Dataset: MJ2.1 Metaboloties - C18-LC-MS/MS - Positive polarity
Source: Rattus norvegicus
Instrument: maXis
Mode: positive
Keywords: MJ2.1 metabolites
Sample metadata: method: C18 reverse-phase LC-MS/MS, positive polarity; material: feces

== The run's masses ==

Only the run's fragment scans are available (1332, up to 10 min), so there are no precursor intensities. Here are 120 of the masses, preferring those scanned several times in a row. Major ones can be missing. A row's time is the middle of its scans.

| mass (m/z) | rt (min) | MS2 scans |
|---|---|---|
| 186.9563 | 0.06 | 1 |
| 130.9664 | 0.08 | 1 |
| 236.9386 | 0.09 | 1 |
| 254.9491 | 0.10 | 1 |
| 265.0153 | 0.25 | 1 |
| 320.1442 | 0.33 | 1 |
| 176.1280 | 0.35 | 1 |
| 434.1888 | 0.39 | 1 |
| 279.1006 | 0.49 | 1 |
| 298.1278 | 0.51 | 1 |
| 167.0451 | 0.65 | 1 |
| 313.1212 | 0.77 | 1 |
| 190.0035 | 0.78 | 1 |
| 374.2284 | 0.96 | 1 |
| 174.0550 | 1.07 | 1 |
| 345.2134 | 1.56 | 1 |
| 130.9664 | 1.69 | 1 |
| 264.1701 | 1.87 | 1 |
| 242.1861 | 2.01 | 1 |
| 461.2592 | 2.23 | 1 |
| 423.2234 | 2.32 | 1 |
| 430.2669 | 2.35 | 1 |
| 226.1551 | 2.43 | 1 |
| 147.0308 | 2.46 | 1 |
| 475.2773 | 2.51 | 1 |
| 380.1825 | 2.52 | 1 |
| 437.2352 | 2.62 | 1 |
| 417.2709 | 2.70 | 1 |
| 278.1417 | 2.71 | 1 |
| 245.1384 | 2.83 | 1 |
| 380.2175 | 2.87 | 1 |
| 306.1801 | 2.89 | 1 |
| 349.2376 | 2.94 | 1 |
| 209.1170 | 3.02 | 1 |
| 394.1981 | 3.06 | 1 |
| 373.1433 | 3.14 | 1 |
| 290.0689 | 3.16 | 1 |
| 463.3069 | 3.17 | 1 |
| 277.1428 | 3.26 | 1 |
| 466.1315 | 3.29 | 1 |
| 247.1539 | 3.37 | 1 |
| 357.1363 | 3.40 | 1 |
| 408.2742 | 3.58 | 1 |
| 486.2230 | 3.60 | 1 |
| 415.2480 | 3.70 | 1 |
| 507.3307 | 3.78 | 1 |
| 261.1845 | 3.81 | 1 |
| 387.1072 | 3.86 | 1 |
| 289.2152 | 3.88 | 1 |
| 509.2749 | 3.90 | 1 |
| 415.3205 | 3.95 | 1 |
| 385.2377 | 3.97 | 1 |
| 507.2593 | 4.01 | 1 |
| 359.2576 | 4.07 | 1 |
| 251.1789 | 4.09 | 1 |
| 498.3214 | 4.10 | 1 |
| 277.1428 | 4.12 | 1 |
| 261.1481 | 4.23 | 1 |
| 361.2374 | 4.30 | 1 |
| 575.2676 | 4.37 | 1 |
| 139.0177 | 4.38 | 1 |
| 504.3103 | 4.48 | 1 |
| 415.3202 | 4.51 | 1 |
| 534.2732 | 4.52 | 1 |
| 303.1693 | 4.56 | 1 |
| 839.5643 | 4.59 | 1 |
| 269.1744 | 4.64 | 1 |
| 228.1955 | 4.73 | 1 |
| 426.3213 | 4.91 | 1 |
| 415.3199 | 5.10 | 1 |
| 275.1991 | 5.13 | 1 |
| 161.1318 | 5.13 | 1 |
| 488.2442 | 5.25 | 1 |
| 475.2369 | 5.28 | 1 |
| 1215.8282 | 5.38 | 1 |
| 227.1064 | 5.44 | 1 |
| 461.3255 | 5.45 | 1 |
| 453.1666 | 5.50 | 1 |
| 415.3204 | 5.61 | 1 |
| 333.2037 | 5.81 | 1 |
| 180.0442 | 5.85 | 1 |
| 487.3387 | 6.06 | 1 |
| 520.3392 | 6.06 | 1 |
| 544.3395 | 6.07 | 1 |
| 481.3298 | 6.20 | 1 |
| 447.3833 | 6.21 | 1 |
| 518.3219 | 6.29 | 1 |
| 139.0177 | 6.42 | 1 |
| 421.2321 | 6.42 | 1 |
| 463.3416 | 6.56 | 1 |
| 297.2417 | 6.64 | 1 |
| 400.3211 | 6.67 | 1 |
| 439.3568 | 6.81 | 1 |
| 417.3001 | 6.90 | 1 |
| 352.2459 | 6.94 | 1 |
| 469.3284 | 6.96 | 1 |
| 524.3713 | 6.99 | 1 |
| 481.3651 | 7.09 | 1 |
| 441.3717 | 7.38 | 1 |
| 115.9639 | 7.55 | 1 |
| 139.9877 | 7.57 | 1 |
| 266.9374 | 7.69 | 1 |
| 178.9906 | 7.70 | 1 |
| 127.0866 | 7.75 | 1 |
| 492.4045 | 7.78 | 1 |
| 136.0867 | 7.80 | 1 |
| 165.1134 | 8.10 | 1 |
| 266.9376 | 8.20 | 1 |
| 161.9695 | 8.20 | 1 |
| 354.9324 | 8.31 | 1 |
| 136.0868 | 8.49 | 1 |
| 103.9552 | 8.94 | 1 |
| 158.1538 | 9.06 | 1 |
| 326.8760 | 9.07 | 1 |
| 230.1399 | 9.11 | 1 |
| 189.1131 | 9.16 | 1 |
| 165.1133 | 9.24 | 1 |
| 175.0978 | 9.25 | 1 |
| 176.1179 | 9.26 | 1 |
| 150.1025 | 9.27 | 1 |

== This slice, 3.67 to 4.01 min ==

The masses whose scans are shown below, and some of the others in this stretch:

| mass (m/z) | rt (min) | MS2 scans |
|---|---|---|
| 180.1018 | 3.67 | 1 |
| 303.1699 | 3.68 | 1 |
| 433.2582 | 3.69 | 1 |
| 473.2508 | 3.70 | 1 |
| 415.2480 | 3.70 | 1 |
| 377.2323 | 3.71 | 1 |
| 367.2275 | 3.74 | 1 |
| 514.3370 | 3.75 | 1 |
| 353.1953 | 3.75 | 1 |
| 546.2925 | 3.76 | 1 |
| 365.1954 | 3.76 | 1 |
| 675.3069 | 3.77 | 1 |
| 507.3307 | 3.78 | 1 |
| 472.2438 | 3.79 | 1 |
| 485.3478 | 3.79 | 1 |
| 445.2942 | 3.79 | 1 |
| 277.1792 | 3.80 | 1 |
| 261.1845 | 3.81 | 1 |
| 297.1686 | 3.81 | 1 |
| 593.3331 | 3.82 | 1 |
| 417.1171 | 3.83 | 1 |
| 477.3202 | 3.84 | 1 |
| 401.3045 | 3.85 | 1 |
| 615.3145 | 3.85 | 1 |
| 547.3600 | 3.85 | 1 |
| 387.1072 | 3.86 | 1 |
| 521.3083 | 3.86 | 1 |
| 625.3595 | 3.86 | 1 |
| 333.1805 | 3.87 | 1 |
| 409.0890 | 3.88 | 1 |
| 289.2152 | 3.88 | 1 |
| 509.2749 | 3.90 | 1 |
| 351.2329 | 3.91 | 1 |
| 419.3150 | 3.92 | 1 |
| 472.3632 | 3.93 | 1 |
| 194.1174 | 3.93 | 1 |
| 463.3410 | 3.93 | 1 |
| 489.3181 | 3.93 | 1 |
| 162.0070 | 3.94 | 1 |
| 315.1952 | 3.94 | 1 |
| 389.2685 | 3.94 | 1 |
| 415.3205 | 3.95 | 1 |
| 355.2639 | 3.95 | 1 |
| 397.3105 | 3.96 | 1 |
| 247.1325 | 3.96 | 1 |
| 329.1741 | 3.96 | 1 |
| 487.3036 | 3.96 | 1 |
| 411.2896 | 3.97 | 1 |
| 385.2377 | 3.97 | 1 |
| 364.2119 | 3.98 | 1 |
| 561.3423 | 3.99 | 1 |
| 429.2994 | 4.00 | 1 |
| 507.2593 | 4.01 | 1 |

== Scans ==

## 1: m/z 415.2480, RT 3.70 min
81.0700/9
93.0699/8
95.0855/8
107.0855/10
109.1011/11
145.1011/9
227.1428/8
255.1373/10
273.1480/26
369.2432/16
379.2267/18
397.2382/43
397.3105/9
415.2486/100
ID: The ion is C25H35O5+. Estimated probability 0.98.
Peaks:
  81.0700 C6H9+
  93.0699 C7H9+
  95.0855 C7H11+
  107.0855 C8H11+
  109.1011 C8H13+
  145.1011 C11H13+
  227.1428 C16H19O+
  255.1373 C17H19O2+
  273.1480 C17H21O3+
  369.2432 C24H33O3+ (loss of CH2O2)
  379.2267 C25H31O3+ (loss of 2 H2O)
  397.2382 C25H33O4+ (loss of H2O)
  415.2486 C25H35O5+ (precursor)

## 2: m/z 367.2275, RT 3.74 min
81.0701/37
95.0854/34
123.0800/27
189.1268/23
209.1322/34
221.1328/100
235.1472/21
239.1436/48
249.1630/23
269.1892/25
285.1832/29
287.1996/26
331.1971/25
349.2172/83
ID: Ion formula probably C24H31O3+. Estimated probability 0.60.
Peaks:
  81.0701 C6H9+
  95.0854 C7H11+
  123.0800 C8H11O+
  189.1268 C13H17O+
  209.1322 C16H17+
  221.1328 C17H17+
  235.1472 C18H19+
  239.1436 C17H19O+
  249.1630 C19H21+
  269.1892 C19H25O+ (loss of C5H6O2)
  287.1996 C19H27O2+ (loss of C5H4O)
  349.2172 C24H29O2+ (loss of H2O)

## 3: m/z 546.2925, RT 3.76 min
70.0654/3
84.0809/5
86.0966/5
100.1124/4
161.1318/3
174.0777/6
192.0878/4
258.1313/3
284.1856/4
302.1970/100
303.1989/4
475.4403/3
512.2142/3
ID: By mass alone: 86.0966 C5H12N+, 84.0809 C5H10N+.

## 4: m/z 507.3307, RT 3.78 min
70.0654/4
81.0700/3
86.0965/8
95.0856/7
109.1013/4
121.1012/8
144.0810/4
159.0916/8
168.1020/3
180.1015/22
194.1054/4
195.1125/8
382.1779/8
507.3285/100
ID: By mass alone: 159.0916 C10H11N2+, 144.0810 C10H10N+, 121.1012 C9H13+, 109.1013 C8H13+, 95.0856 C7H11+, 86.0965 C5H12N+, 81.0700 C6H9+, 70.0654 C4H8N+. Possible markers: 159.0916 (tryptophan immonium), 86.0965 (leucine or isoleucine immonium), 70.0654 (proline immonium).

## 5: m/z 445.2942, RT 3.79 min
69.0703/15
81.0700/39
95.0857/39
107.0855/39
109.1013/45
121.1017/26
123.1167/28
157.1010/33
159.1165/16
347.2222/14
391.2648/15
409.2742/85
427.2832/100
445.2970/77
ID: The ion is C27H41O5+. Estimated probability 0.99.
Peaks:
  69.0703 C5H9+
  81.0700 C6H9+
  95.0857 C7H11+
  107.0855 C8H11+
  109.1013 C8H13+
  121.1017 C9H13+
  123.1167 C9H15+
  157.1010 C12H13+
  159.1165 C12H15+
  347.2222 C21H31O4+ (loss of C6H10O)
  391.2648 C27H35O2+ (loss of 3 H2O)
  409.2742 C27H37O3+ (loss of 2 H2O)
  427.2832 C27H39O4+ (loss of H2O)
  445.2970 C27H41O5+ (precursor)

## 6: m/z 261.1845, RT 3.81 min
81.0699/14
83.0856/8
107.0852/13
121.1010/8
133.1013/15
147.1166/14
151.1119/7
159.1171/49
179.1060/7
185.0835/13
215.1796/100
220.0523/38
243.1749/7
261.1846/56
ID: The ion is C17H25O2+. Estimated probability 1.00.
Peaks:
  81.0699 C6H9+
  83.0856 C6H11+
  107.0852 C8H11+
  121.1010 C9H13+
  133.1013 C10H13+
  147.1166 C11H15+
  151.1119 C10H15O+
  159.1171 C12H15+
  179.1060 C11H15O2+ (loss of C6H10)
  215.1796 C16H23+ (loss of CH2O2)
  243.1749 C17H23O+ (loss of H2O)
  261.1846 C17H25O2+ (precursor)

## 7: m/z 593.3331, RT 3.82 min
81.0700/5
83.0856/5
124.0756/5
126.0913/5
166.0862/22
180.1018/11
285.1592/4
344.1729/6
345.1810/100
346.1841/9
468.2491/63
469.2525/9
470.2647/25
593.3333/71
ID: [M+H]+ of C33H44N4O6; best candidate, uncertain: Urobilinogen, CCC1=C(C)C(Cc2[nH]c(Cc3[nH]c(CC4NC(=O)C(C)=C4CC)c(C)c3CCC(=O)O)c(CCC(=O)O)c2C)NC1=O. Estimated probability 0.54. Likely class: Tetrapyrroles and derivatives.
Peaks:
  81.0700 C6H9+
  83.0856 C6H11+
  124.0756 C7H10NO+
  126.0913 C7H12NO+
  166.0862 C9H12NO2+
  180.1018 C10H14NO2+
  285.1592 C17H21N2O2+
  345.1810 C19H25N2O4+
  468.2491 C26H34N3O5+
  470.2647 C26H36N3O5+
  593.3333 C33H45N4O6+ (precursor)
Candidates for C33H44N4O6 [M+H]+, with the chance of each:
  Urobilinogen, CCC1=C(C)C(Cc2[nH]c(Cc3[nH]c(CC4NC(=O)C(C)=C4CC)c(C)c3CCC(=O)O)c(CCC(=O)O)c2C)NC1=O: 0.54
  none of these: 0.46

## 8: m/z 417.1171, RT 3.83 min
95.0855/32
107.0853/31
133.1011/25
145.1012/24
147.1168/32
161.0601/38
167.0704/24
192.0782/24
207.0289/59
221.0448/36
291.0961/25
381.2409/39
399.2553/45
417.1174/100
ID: Ion formula probably C21H21O9+. Estimated probability 0.55.
Peaks:
  95.0855 C7H11+
  107.0853 C8H11+
  133.1011 C10H13+
  145.1012 C11H13+
  147.1168 C11H15+
  161.0601 C10H9O2+
  167.0704 C9H11O3+
  192.0782 C11H12O3+•
  207.0289 C10H7O5+
  221.0448 C11H9O5+
  417.1174 C21H21O9+ (precursor)

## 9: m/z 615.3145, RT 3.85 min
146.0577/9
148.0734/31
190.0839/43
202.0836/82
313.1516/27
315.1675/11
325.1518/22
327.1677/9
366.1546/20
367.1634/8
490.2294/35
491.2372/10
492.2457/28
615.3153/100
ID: Elutes with scan 7, and the two masses fit one molecule, C33H44N4O6, as [M+H]+ there and [M+Na]+ here. [M+Na]+ of C33H44N4O6; best candidate, uncertain: Urobilinogen, CCC1=C(C)C(Cc2[nH]c(Cc3[nH]c(CC4NC(=O)C(C)=C4CC)c(C)c3CCC(=O)O)c(CCC(=O)O)c2C)NC1=O. Estimated probability 0.68. Likely class: Tetrapyrroles and derivatives.
Peaks:
  146.0577 C7H9NNaO+
  148.0734 C7H11NNaO+
  190.0839 C9H13NNaO2+
  202.0836 C10H13NNaO2+
  490.2294 C26H33N3NaO5+
  491.2372 C26H34N3NaO5+•
  492.2457 C26H35N3NaO5+
  615.3153 C33H44N4NaO6+ (precursor)
Candidates for C33H44N4O6 [M+Na]+, with the chance of each:
  Urobilinogen, CCC1=C(C)C(Cc2[nH]c(Cc3[nH]c(CC4NC(=O)C(C)=C4CC)c(C)c3CCC(=O)O)c(CCC(=O)O)c2C)NC1=O: 0.68
  CCC1=C(C)C(Cc2[nH]c(Cc3[nH]c(CC4NC(=O)C(CC)=C4C)c(C)c3CCC(=O)O)c(CCC(=O)O)c2C)NC1=O: 0.08
  none of these: 0.24

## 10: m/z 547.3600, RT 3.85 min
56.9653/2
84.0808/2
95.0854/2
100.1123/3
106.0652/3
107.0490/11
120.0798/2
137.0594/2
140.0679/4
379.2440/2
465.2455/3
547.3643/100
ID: By mass alone: 106.0652 C7H8N+, 100.1123 C6H14N+, 95.0854 C7H11+, 84.0808 C5H10N+. Possible markers: 84.0808 (lysine or pipecolate immonium).

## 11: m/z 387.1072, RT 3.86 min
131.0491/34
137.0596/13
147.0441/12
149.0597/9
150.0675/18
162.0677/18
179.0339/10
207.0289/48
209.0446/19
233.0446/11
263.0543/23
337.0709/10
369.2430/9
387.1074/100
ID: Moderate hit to Cleomiscosin A, COc1cc(C2Oc3c(OC)cc4ccc(=O)oc4c3OC2CO)ccc1O; C20H18O8 as [M+H]+. The formula is firmer than the structure. Compound class: Lignans, neolignans and related compounds / Coumarinolignans.
Peaks:
  131.0491 C9H7O+
  137.0596 C8H9O2+
  147.0441 C9H7O2+
  149.0597 C9H9O2+
  150.0675 C9H10O2+•
  162.0677 C10H10O2+•
  179.0339 C9H7O4+
  207.0289 C10H7O5+
  209.0446 C10H9O5+
  233.0446 C12H9O5+
  263.0543 C13H11O6+
  337.0709 C19H13O6+
  387.1074 C20H19O8+ (precursor)

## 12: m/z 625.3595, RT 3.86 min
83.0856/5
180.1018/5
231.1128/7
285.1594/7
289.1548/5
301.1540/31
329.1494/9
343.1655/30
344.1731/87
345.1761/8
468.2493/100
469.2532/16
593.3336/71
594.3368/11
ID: Ion C34H49N4O7+, likely [M+H]+ of C34H48N4O7; structure open. Estimated probability 0.98. Likely class: Tetrapyrroles and derivatives.
Peaks:
  83.0856 C6H11+
  180.1018 C10H14NO2+
  231.1128 C13H15N2O2+
  285.1594 C17H21N2O2+
  289.1548 C16H21N2O3+
  301.1540 C17H21N2O3+
  329.1494 C18H21N2O4+
  343.1655 C19H23N2O4+
  344.1731 C19H24N2O4+•
  468.2493 C26H34N3O5+
  593.3336 C33H45N4O6+ (loss of CH4O)

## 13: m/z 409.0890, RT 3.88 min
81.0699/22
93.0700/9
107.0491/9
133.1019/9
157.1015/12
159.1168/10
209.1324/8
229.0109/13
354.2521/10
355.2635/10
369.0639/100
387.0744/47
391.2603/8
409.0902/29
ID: Appears at about the same time as scan 11, and the two masses fit one molecule, C20H18O8, as [M+H]+ there and [M+Na]+ here. That would make the ion C20H18NaO8+.

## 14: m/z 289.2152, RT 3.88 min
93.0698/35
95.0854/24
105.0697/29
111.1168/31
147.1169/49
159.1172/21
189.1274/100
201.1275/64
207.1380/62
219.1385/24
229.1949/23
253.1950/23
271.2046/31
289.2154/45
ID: The ion is C19H29O2+. Estimated probability 1.00.
Peaks:
  93.0698 C7H9+
  95.0854 C7H11+
  105.0697 C8H9+
  111.1168 C8H15+
  147.1169 C11H15+
  159.1172 C12H15+
  189.1274 C13H17O+
  201.1275 C14H17O+ (loss of C5H12O)
  207.1380 C13H19O2+ (loss of C6H10)
  219.1385 C14H19O2+ (loss of C5H10)
  229.1949 C17H25+ (loss of C2H4O2)
  253.1950 C19H25+ (loss of 2 H2O)
  271.2046 C19H27O+ (loss of H2O)
  289.2154 C19H29O2+ (precursor)

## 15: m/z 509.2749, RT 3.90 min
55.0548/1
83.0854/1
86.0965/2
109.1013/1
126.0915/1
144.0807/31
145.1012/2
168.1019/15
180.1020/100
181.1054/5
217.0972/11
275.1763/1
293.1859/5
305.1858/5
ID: By mass alone: 144.0807 C10H10N+. Candidate ion formulas, none certain: C28H37N4O5+ 0.16.

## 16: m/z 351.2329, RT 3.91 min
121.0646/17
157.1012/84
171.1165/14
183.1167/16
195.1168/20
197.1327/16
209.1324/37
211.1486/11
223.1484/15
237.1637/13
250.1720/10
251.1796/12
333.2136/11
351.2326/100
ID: The ion is C24H31O2+. Estimated probability 0.96.
Peaks:
  121.0646 C8H9O+
  157.1012 C12H13+
  171.1165 C13H15+
  183.1167 C14H15+
  195.1168 C15H15+
  197.1327 C15H17+
  209.1324 C16H17+
  211.1486 C16H19+
  223.1484 C17H19+
  237.1637 C18H21+
  250.1720 C19H22+•
  251.1796 C19H23+
  351.2326 C24H31O2+ (precursor)

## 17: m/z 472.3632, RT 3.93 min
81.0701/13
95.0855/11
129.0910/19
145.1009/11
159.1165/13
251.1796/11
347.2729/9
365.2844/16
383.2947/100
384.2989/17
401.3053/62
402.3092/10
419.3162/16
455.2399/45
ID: Ion C26H50NO6+, likely [M+NH4]+ of C26H46O6; structure open. Estimated probability 0.97. Likely class: Steroids and steroid derivatives.
Peaks:
  81.0701 C6H9+
  95.0855 C7H11+
  129.0910 C7H13O2+
  145.1009 C11H13+
  159.1165 C12H15+
  251.1796 C19H23+
  383.2947 C26H39O2+
  401.3053 C26H41O3+
  419.3162 C26H43O4+ (loss of 2 H2O + NH3)

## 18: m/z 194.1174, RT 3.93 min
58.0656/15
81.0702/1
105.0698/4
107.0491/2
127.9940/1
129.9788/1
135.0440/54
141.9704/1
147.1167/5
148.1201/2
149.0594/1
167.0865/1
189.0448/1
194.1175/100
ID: [M]+ of C11H16NO2; best candidate, uncertain: (4-carboxyphenyl)methyl-trimethylazanium, C[N+](C)(C)Cc1ccc(C(=O)O)cc1. Estimated probability 0.57.
Peaks:
  58.0656 C3H8N+
  105.0698 C8H9+ (loss of C3H7NO2)
  135.0440 C8H7O2+ (loss of C3H9N)
  194.1175 C11H16NO2+ (precursor)
Candidates for C11H16NO2 [M]+, with the chance of each:
  (4-carboxyphenyl)methyl-trimethylazanium, C[N+](C)(C)Cc1ccc(C(=O)O)cc1: 0.57
  (3-carboxyphenyl)methyl-trimethylazanium, C[N+](C)(C)Cc1cccc(C(=O)O)c1: 0.06
  none of these: 0.37

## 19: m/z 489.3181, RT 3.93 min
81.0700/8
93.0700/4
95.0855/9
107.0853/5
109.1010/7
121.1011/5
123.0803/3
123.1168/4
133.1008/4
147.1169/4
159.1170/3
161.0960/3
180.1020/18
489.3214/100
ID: By mass alone: 159.1170 C12H15+, 147.1169 C11H15+, 133.1008 C10H13+, 123.1168 C9H15+, 121.1011 C9H13+, 109.1010 C8H13+, 107.0853 C8H11+, 95.0855 C7H11+, 93.0700 C7H9+, 81.0700 C6H9+. Candidate ion formulas, none certain: C24H45N2O8+ 0.11.

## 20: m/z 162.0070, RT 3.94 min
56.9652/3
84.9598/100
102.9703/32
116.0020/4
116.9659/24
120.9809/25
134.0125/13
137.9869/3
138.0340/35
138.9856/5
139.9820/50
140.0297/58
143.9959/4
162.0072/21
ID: Reads as inorganic or metal-containing ion. Estimated probability 0.80.

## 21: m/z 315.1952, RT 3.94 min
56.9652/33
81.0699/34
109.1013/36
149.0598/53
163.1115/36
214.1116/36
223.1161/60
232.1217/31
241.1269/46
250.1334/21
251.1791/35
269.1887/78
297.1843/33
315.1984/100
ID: Precursor loses H2O to 297.1843, CH2O2 + H2O to 251.1791. By mass alone: 109.1013 C8H13+, 81.0699 C6H9+.

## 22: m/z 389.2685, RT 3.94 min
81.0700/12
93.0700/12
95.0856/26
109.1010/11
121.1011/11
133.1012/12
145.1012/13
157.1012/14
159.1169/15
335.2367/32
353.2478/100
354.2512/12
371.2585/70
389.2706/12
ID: The ion is C24H37O4+. Estimated probability 1.00. Likely class: Steroids and steroid derivatives.
Peaks:
  81.0700 C6H9+
  93.0700 C7H9+
  95.0856 C7H11+
  109.1010 C8H13+
  121.1011 C9H13+
  133.1012 C10H13+
  145.1012 C11H13+
  157.1012 C12H13+
  159.1169 C12H15+
  335.2367 C24H31O+ (loss of 3 H2O)
  353.2478 C24H33O2+ (loss of 2 H2O)
  371.2585 C24H35O3+ (loss of H2O)
  389.2706 C24H37O4+ (precursor)

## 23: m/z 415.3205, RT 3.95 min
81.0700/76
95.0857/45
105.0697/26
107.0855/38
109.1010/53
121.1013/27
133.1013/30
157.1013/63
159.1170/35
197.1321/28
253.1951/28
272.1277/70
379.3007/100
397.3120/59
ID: The ion is C27H43O3+. Estimated probability 1.00. Likely class: Steroids and steroid derivatives.
Peaks:
  81.0700 C6H9+
  95.0857 C7H11+
  105.0697 C8H9+
  107.0855 C8H11+
  109.1010 C8H13+
  121.1013 C9H13+
  133.1013 C10H13+
  157.1013 C12H13+
  159.1170 C12H15+
  197.1321 C15H17+
  253.1951 C19H25+
  379.3007 C27H39O+ (loss of 2 H2O)
  397.3120 C27H41O2+ (loss of H2O)

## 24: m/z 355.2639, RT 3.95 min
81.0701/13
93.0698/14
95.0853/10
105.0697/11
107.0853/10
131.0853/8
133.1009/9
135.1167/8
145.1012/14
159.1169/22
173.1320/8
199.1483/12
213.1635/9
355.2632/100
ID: The ion is C24H35O2+. Estimated probability 1.00. Likely class: Steroids and steroid derivatives.
Peaks:
  81.0701 C6H9+
  93.0698 C7H9+
  95.0853 C7H11+
  105.0697 C8H9+
  107.0853 C8H11+
  131.0853 C10H11+
  133.1009 C10H13+
  135.1167 C10H15+
  145.1012 C11H13+
  159.1169 C12H15+
  173.1320 C13H17+
  199.1483 C15H19+
  213.1635 C16H21+
  355.2632 C24H35O2+ (precursor)
Candidates for C24H38O4 [M+H-2H2O]+, with the chance of each:
  Apocholic acid, CC(CCC(=O)O)C1CCC2=C3CCC4CC(O)CCC4(C)C3CC(O)C21C: 0.30
  CC(CCC(=O)O)C1CCC2C3C(O)CC4CCC=CC4(C)C3CC(O)C12C: 0.11
  none of these: 0.59

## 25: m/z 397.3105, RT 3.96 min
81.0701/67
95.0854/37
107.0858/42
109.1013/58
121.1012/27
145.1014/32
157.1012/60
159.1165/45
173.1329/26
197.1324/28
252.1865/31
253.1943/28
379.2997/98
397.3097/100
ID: The ion is C27H41O2+. Estimated probability 1.00. Likely class: Steroids and steroid derivatives.
Peaks:
  81.0701 C6H9+
  95.0854 C7H11+
  107.0858 C8H11+
  109.1013 C8H13+
  121.1012 C9H13+
  145.1014 C11H13+
  157.1012 C12H13+
  159.1165 C12H15+
  173.1329 C13H17+
  197.1324 C15H17+
  252.1865 C19H24+•
  253.1943 C19H25+
  379.2997 C27H39O+ (loss of H2O)
  397.3097 C27H41O2+ (precursor)

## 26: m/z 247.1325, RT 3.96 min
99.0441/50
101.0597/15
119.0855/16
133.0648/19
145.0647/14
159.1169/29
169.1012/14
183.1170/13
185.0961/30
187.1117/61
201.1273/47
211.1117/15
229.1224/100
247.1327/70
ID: The ion is C15H19O3+. Estimated probability 1.00.
Peaks:
  99.0441 C5H7O2+
  101.0597 C5H9O2+
  119.0855 C9H11+
  133.0648 C9H9O+
  145.0647 C10H9O+
  159.1169 C12H15+ (loss of C3H4O3)
  169.1012 C13H13+ (loss of C2H6O3)
  183.1170 C14H15+ (loss of CH2O2 + H2O)
  185.0961 C13H13O+ (loss of C2H6O2)
  187.1117 C13H15O+ (loss of C2H4O2)
  201.1273 C14H17O+ (loss of CH2O2)
  211.1117 C15H15O+ (loss of 2 H2O)
  229.1224 C15H17O2+ (loss of H2O)
  247.1327 C15H19O3+ (precursor)

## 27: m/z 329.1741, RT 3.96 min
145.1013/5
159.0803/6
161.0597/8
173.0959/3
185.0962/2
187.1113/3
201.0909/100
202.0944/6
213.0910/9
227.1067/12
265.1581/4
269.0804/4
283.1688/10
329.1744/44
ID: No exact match. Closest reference: 1,4a-dimethyl-9-oxo-7-propan-2-yl-3,4,10,10a-tetrahydro-2H-phenanthrene-1-carboxylic acid, CC(C)c1ccc2c(c1)C(=O)CC1C(C)(C(=O)O)CCCC21C ([M+H]+ 315.1955), shifted by +13.9793 (+O -H2). Formula C20H24O4, [M+H]+. Probably CH2 oxidized to a carbonyl; the site is not known. The formula is firmer than the structure.
Peaks:
  161.0597 C10H9O2+
  173.0959 C12H13O+
  187.1113 C13H15O+
  201.0909 C13H13O2+
  213.0910 C14H13O2+
  227.1067 C15H15O2+
  265.1581 C19H21O+ (loss of CH2O2 + H2O)
  283.1688 C19H23O2+ (loss of CH2O2)
  329.1744 C20H25O4+ (precursor)

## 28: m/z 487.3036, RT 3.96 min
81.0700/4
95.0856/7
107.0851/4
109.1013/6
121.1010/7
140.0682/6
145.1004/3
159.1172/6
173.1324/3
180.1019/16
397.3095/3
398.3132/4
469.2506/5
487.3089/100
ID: By mass alone: 173.1324 C13H17+, 159.1172 C12H15+, 145.1004 C11H13+, 121.1010 C9H13+, 109.1013 C8H13+, 107.0851 C8H11+, 95.0856 C7H11+, 81.0700 C6H9+.

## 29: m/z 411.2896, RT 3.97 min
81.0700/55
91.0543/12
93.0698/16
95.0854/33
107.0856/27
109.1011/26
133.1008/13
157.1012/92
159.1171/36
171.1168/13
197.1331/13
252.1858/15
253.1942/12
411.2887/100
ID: The ion is C27H39O3+. Estimated probability 1.00. Likely class: Steroids and steroid derivatives.
Peaks:
  81.0700 C6H9+
  91.0543 C7H7+
  93.0698 C7H9+
  95.0854 C7H11+
  107.0856 C8H11+
  109.1011 C8H13+
  133.1008 C10H13+
  157.1012 C12H13+
  159.1171 C12H15+
  171.1168 C13H15+
  197.1331 C15H17+
  253.1942 C19H25+
  411.2887 C27H39O3+ (precursor)

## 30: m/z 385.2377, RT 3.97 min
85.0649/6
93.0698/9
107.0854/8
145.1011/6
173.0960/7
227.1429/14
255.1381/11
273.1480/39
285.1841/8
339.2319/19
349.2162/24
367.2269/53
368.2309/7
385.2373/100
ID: The ion is C24H33O4+. Estimated probability 1.00. Likely class: Steroids and steroid derivatives.
Peaks:
  85.0649 C5H9O+
  93.0698 C7H9+
  107.0854 C8H11+
  145.1011 C11H13+
  173.0960 C12H13O+
  227.1429 C16H19O+
  255.1381 C17H19O2+
  273.1480 C17H21O3+
  285.1841 C19H25O2+
  339.2319 C23H31O2+ (loss of CH2O2)
  349.2162 C24H29O2+ (loss of 2 H2O)
  367.2269 C24H31O3+ (loss of H2O)
  385.2373 C24H33O4+ (precursor)

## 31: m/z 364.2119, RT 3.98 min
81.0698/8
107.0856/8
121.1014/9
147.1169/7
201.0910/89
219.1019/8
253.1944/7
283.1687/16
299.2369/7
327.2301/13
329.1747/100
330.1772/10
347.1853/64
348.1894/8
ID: Ion C20H30NO5+, likely [M+NH4]+ of C20H26O5; structure open. Estimated probability 0.96.
Peaks:
  81.0698 C6H9+
  107.0856 C8H11+
  121.1014 C9H13+
  147.1169 C11H15+
  201.0910 C13H13O2+
  219.1019 C13H15O3+
  253.1944 C19H25+
  283.1687 C19H23O2+
  329.1747 C20H25O4+ (loss of H2O + NH3)
  347.1853 C20H27O5+ (loss of NH3)

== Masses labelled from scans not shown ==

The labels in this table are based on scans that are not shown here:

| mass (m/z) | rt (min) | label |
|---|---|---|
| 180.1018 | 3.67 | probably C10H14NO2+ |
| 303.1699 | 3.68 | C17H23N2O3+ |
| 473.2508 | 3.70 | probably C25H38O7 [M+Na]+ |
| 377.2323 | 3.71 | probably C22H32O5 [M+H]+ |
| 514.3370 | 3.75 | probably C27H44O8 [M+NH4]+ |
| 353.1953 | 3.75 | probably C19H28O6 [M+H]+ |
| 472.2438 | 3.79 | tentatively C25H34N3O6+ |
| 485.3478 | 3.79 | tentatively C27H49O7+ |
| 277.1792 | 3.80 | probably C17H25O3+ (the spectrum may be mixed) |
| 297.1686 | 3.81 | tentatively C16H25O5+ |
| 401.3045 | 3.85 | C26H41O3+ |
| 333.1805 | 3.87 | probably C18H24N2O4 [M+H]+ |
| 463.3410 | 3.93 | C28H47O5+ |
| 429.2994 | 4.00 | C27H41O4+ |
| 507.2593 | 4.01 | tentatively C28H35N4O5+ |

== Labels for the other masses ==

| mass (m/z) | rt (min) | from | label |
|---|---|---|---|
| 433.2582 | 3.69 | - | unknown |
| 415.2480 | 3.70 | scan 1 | C25H35O5+ |
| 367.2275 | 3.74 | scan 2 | tentatively C24H31O3+ |
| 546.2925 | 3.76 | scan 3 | unknown |
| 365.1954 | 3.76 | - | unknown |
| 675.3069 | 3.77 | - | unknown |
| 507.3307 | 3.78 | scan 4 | unknown |
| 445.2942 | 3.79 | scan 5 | C27H41O5+ |
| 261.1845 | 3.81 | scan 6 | C17H25O2+ |
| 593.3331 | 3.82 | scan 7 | tentatively Urobilinogen, C33H44N4O6 [M+H]+ |
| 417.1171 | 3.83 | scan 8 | tentatively C21H21O9+ |
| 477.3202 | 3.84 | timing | probably [M+Na]+ of the molecule that gives 472.3632 (C26H46O6) |
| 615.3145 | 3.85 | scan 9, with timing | probably [M+Na]+ of the molecule that gives 593.3331 (tentatively Urobilinogen) |
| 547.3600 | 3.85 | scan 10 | unknown |
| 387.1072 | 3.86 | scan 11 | tentatively Cleomiscosin A or an isomer, C20H18O8 [M+H]+ |
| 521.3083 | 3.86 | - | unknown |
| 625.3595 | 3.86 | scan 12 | probably C34H48N4O7 [M+H]+ |
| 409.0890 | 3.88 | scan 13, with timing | probably [M+Na]+ of the molecule that gives 387.1072 (tentatively Cleomiscosin A or an isomer) |
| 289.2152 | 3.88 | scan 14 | C19H29O2+ |
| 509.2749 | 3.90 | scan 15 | unknown |
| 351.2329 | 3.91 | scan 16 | C24H31O2+ |
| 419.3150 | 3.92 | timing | probably [M+H-2H2O]+ of the molecule that gives 472.3632 (C26H46O6) |
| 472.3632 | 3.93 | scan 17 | probably C26H46O6 [M+NH4]+ |
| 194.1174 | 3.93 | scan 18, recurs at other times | tentatively (4-carboxyphenyl)methyl-trimethylazanium, C11H16NO2 [M]+, usually a lab contaminant (perhaps background, or a peak's tail) |
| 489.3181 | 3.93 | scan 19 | unknown |
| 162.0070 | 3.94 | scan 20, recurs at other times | probably an inorganic or metal-containing ion (perhaps background, or a peak's tail) |
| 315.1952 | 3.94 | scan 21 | unknown |
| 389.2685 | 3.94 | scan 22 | C24H37O4+ |
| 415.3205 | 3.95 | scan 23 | C27H43O3+ |
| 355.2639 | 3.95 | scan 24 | C24H35O2+ |
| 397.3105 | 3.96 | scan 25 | C27H41O2+ |
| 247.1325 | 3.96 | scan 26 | C15H19O3+ |
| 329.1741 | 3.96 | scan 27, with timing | probably [M+H-H2O]+ of the molecule that gives 364.2119 (C20H26O5) |
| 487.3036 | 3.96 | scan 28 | unknown |
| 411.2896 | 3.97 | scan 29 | C27H39O3+ |
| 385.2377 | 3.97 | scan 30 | C24H33O4+ |
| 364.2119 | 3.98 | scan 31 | probably C20H26O5 [M+NH4]+ |
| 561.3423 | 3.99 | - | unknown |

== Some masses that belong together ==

- At 3.82 min, 2 masses probably come from one molecule, tentatively Urobilinogen (C33H44N4O6): 593.3331 [M+H]+ and 615.3145 [M+Na]+.
- At 3.86 min, 2 masses probably come from one molecule, tentatively Cleomiscosin A or an isomer (C20H18O8): 387.1072 [M+H]+ and 409.0890 [M+Na]+.
- At 3.93 min, 3 masses probably come from one molecule, C26H46O6: 472.3632 [M+NH4]+, 477.3202 [M+Na]+ and 419.3150 [M+H-2H2O]+.
- At 3.98 min, 2 masses probably come from one molecule, C20H26O5: 364.2119 [M+NH4]+ and 329.1741 [M+H-H2O]+.